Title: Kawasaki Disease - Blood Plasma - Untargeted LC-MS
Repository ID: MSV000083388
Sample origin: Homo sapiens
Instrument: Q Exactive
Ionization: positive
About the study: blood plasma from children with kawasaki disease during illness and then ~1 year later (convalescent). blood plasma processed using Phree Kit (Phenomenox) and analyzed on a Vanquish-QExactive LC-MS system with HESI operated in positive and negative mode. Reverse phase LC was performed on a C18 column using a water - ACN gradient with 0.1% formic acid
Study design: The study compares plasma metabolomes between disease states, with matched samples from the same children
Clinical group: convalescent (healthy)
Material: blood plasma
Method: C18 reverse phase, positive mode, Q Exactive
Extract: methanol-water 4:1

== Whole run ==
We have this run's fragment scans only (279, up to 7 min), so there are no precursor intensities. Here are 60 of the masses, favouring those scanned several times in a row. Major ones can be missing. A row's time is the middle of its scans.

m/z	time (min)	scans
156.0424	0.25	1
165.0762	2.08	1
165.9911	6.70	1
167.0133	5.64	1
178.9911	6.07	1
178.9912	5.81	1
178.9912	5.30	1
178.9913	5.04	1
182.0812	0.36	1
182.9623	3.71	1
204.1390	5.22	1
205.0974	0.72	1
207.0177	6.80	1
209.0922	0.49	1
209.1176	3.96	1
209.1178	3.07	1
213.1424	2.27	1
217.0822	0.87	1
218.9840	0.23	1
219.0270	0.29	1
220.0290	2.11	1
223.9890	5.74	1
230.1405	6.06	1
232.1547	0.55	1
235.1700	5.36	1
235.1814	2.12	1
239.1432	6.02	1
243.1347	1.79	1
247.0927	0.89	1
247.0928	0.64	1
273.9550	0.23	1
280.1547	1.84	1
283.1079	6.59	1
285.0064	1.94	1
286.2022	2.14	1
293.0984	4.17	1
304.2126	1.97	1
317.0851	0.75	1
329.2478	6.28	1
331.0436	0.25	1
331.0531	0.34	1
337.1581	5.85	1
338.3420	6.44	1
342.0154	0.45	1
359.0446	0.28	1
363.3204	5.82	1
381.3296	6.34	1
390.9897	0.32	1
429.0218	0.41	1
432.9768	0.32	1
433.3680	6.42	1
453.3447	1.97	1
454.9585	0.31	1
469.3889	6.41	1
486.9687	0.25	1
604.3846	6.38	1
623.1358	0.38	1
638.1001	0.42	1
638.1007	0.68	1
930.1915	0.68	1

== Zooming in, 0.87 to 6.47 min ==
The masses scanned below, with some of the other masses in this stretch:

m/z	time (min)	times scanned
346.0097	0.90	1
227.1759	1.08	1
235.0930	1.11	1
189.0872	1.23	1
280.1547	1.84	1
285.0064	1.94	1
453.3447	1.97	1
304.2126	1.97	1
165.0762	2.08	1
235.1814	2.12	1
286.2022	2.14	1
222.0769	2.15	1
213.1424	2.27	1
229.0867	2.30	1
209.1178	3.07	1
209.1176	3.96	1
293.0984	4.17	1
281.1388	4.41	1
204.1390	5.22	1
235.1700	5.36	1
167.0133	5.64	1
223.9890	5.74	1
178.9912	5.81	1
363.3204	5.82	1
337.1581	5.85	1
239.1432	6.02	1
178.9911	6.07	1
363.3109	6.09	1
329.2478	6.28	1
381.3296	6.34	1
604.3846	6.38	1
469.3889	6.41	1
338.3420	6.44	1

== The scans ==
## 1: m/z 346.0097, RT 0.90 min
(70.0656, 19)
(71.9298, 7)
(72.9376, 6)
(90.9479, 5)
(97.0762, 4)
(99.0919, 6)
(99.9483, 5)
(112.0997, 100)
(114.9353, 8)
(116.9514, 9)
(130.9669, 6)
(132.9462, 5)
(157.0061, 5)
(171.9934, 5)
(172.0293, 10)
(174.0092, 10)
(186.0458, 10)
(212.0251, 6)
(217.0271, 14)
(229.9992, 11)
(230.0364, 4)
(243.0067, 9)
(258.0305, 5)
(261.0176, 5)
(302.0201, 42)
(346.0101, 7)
Mass differences fit CO2 to 302.0201. Fragments with one fitting formula: 99.0919 C5H11N2+, 70.0656 C4H8N+.

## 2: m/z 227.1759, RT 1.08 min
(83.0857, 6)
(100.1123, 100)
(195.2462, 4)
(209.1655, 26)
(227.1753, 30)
Composition C12H23N2O2+; not identified further.
Peak assignments: m/z 83.0857 C6H11+ (loss of C6H12N2O2) | m/z 100.1123 C6H14N+ (loss of C6H9NO2) | m/z 209.1655 C12H21N2O+ (loss of H2O) | m/z 227.1753 C12H23N2O2+ (precursor)

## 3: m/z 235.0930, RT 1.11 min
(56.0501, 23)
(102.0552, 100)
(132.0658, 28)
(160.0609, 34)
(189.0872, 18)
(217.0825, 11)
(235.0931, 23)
[M+H]+ of C8H14N2O6, probably Ethylenediaminetriacetic acid, O=C(O)CNCCN(CC(=O)O)CC(=O)O. Class: Carboxylic acids and derivatives.
Candidates for C8H14N2O6 [M+H]+, with the chance of each: Ethylenediaminetriacetic acid, O=C(O)CNCCN(CC(=O)O)CC(=O)O: 71% | none of these: 29%
Peak assignments: m/z 56.0501 C3H6N+ (loss of C5H9NO6) | m/z 102.0552 C4H8NO2+ (loss of C4H7NO4) | m/z 132.0658 C5H10NO3+ (loss of C3H5NO3) | m/z 160.0609 C6H10NO4+ (loss of C2H5NO2) | m/z 189.0872 C7H13N2O4+ (loss of CH2O2) | m/z 217.0825 C8H13N2O5+ (loss of H2O) | m/z 235.0931 C8H15N2O6+ (precursor)

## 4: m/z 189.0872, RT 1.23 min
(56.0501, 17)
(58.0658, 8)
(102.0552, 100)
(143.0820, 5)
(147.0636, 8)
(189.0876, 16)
[M+H]+ of C7H12N2O4; best candidate, uncertain: 2-[3-(carboxymethyl)imidazolidin-1-yl]acetic acid, O=C(O)CN1CCN(CC(=O)O)C1. Class: Carboxylic acids and derivatives.
Candidates for C7H12N2O4 [M+H]+, with the chance of each: 2-[3-(carboxymethyl)imidazolidin-1-yl]acetic acid, O=C(O)CN1CCN(CC(=O)O)C1: 63% | none of these: 37%
Peak assignments: m/z 56.0501 C3H6N+ (loss of C4H7NO4) | m/z 58.0658 C3H8N+ (loss of C4H5NO4) | m/z 102.0552 C4H8NO2+ (loss of C3H5NO2) | m/z 143.0820 C6H11N2O2+ (loss of CH2O2) | m/z 189.0876 C7H13N2O4+ (precursor)

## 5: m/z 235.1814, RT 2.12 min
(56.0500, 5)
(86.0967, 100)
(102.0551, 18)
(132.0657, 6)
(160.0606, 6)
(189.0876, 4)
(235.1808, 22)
Ion C14H23N2O+, likely [M+H]+ of C14H22N2O; structure open. Class: Benzene and substituted derivatives.
Peak assignments: m/z 56.0500 C3H6N+ (loss of C11H17NO) | m/z 86.0967 C5H12N+ (loss of C9H11NO) | m/z 235.1808 C14H23N2O+ (precursor)

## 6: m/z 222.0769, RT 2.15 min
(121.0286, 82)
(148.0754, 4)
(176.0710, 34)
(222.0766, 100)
Ion C11H12NO4+, likely [M+H]+ of C11H11NO4; structure open. Class: Carboxylic acids and derivatives.
Candidates for C11H11NO4 [M+H]+, with the chance of each: Vulnibactin 2, CC1OC(c2ccccc2O)=NC1C(=O)O: 39% | CC1(C(=O)O)COC(c2ccccc2O)=N1: 23% | none of these: 38%
Peak assignments: m/z 121.0286 C7H5O2+ (loss of C4H7NO2) | m/z 148.0754 C9H10NO+ (loss of C2H2O3) | m/z 176.0710 C10H10NO2+ (loss of CH2O2) | m/z 222.0766 C11H12NO4+ (precursor)

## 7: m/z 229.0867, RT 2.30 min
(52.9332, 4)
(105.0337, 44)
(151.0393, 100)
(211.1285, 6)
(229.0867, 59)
Ion C14H13O3+, likely [M+H]+ of C14H12O3; structure open.
Candidates for C14H12O3 [M+H]+, with the chance of each: oxybenzone, COc1ccc(C(=O)c2ccccc2)c(O)c1: 44% | (2-hydroxy-5-methoxyphenyl)-phenylmethanone, COc1ccc(O)c(C(=O)c2ccccc2)c1: 8% | (4-hydroxy-3-methoxyphenyl)-phenylmethanone, COc1cc(C(=O)c2ccccc2)ccc1O: 4% | none of these: 44%
Peak assignments: m/z 105.0337 C7H5O+ (loss of C7H8O2) | m/z 151.0393 C8H7O3+ (loss of C6H6) | m/z 229.0867 C14H13O3+ (precursor)

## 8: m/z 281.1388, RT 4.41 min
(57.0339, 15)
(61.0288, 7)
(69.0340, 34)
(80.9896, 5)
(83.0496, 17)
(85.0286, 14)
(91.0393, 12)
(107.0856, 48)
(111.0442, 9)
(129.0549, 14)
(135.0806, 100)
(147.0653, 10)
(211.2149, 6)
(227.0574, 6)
Composition C15H21O5+; not identified further.
Candidates for C15H22O6 [M+H-H2O]+, with the chance of each: Cc1ccc(C2OC(CO)C(O)C(C(O)CO)O2)cc1C: 27% | Cc1ccc(C2OCC(O)C(C(O)C(O)CO)O2)cc1C: 9% | Cc1ccc(C2OCC(O)C(C(O)C(O)CO)O2)c(C)c1: 7% | none of these: 57%
Peak assignments: m/z 57.0339 C3H5O+ | m/z 61.0288 C2H5O2+ | m/z 69.0340 C4H5O+ | m/z 83.0496 C5H7O+ (loss of C10H14O4) | m/z 85.0286 C4H5O2+ (loss of C11H16O3) | m/z 91.0393 C3H7O3+ (loss of C12H14O2) | m/z 107.0856 C8H11+ (loss of C7H10O5) | m/z 111.0442 C6H7O2+ (loss of C9H14O3) | m/z 129.0549 C6H9O3+ (loss of C9H12O2) | m/z 135.0806 C9H11O+ (loss of C6H10O4) | m/z 147.0653 C6H11O4+ (loss of C9H10O)

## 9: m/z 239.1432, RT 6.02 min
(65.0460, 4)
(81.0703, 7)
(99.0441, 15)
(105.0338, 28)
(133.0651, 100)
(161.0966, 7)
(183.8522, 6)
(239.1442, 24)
Tentative composition C17H19O+.
Peak assignments: m/z 81.0703 C6H9+ (loss of C11H10O) | m/z 105.0338 C7H5O+ (loss of C10H14) | m/z 133.0651 C9H9O+ (loss of C8H10) | m/z 161.0966 C11H13O+ (loss of C6H6) | m/z 239.1442 C17H19O+ (precursor)

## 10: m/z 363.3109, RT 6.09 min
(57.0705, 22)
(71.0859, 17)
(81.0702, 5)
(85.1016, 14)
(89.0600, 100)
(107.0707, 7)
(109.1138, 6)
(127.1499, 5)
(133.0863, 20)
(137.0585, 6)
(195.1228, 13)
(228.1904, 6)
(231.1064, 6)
Tentative: 3,6,9,12-Tetraoxatetracosan-1-ol (C20H42O5, [M+H]+), C(CC)CCCCCCCCCOCCOCCOCCOCCO, or a close isomer. Chain, branch and double-bond positions are not determined.
Peak assignments: m/z 57.0705 C4H9+ | m/z 71.0859 C5H11+ | m/z 85.1016 C6H13+ | m/z 107.0707 C4H11O3+ | m/z 195.1228 C8H19O5+ (loss of C12H24)

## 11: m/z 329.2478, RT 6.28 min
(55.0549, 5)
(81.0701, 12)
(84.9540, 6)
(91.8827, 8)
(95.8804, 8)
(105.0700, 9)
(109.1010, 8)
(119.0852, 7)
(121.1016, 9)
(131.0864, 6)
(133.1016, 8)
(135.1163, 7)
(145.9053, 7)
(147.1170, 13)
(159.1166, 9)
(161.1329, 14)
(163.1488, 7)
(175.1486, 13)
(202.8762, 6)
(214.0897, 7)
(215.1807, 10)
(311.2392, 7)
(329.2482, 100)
Composition C22H33O2+; not identified further.
Peak assignments: m/z 55.0549 C4H7+ | m/z 81.0701 C6H9+ | m/z 105.0700 C8H9+ | m/z 109.1010 C8H13+ | m/z 119.0852 C9H11+ | m/z 121.1016 C9H13+ | m/z 131.0864 C10H11+ (loss of C12H22O2) | m/z 133.1016 C10H13+ (loss of C12H20O2) | m/z 135.1163 C10H15+ (loss of C12H18O2) | m/z 147.1170 C11H15+ (loss of C11H18O2) | m/z 159.1166 C12H15+ (loss of C10H18O2) | m/z 161.1329 C12H17+ (loss of C10H16O2) | m/z 163.1488 C12H19+ (loss of C10H14O2) | m/z 175.1486 C13H19+ (loss of C9H14O2) | m/z 215.1807 C16H23+ (loss of C6H10O2) | m/z 311.2392 C22H31O+ (loss of H2O) | m/z 329.2482 C22H33O2+ (precursor)

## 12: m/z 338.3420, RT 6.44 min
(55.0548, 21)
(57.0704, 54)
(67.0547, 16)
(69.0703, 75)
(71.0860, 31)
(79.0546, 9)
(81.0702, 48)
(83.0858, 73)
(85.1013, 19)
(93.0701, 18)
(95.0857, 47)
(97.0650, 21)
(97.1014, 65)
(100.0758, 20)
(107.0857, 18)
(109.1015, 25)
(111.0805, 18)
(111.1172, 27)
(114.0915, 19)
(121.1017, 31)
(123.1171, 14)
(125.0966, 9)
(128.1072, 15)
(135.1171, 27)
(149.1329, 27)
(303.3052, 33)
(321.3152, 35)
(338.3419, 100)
C22H43NO, seen as [M+H]+: FA 22:1 amide. The chain is known only by its carbons and double bonds. Belongs to fatty acid amide.
Peak assignments: m/z 55.0548 C4H7+ | m/z 57.0704 C4H9+ | m/z 67.0547 C5H7+ | m/z 69.0703 C5H9+ | m/z 71.0860 C5H11+ | m/z 79.0546 C6H7+ | m/z 81.0702 C6H9+ | m/z 83.0858 C6H11+ | m/z 85.1013 C6H13+ | m/z 93.0701 C7H9+ | m/z 95.0857 C7H11+ | m/z 97.0650 C6H9O+ | m/z 97.1014 C7H13+ | m/z 100.0758 C5H10NO+ | m/z 107.0857 C8H11+ | m/z 109.1015 C8H13+ | m/z 111.0805 C7H11O+ | m/z 111.1172 C8H15+ | m/z 114.0915 C6H12NO+ | m/z 121.1017 C9H13+ | m/z 123.1171 C9H15+ | m/z 125.0966 C8H13O+ | m/z 128.1072 C7H14NO+ | m/z 135.1171 C10H15+ | m/z 149.1329 C11H17+ | m/z 303.3052 C22H39+ (loss of H2O + NH3) | m/z 321.3152 C22H41O+ (loss of NH3) | m/z 338.3419 C22H44NO+ (precursor)

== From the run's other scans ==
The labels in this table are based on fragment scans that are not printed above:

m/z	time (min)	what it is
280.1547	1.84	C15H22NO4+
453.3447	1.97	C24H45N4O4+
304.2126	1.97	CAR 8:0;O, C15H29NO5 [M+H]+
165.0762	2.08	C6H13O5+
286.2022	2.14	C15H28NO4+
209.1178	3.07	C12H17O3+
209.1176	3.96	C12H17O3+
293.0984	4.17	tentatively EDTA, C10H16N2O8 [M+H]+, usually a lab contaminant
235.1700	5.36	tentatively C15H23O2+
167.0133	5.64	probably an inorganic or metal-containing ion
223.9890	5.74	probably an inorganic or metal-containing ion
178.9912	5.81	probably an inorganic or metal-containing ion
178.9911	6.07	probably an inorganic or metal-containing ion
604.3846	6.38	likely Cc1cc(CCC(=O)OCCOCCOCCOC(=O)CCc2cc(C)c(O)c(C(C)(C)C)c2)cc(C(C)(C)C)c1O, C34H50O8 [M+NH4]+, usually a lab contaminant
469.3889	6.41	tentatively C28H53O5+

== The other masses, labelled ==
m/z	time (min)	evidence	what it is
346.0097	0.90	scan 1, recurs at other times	unlabelled (perhaps background, or a peak's tail)
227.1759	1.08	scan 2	C12H23N2O2+
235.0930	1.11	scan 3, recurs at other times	likely Ethylenediaminetriacetic acid, C8H14N2O6 [M+H]+ (perhaps background, or a peak's tail)
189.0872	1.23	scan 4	tentatively 2-[3-(carboxymethyl)imidazolidin-1-yl]acetic acid, C7H12N2O4 [M+H]+
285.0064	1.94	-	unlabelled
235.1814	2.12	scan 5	probably C14H22N2O [M+H]+
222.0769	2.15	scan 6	probably C11H11NO4 [M+H]+
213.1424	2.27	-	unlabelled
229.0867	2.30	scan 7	probably C14H12O3 [M+H]+
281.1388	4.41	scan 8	C15H21O5+
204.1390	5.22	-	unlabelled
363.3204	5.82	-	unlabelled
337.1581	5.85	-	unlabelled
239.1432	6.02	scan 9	tentatively C17H19O+
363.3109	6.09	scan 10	tentatively 3,6,9,12-Tetraoxatetracosan-1-ol or an isomer, C20H42O5 [M+H]+, usually a lab contaminant
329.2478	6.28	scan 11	C22H33O2+
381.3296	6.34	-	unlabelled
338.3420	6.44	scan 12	putatively FA 22:1 amide, C22H43NO [M+H]+, usually a lab contaminant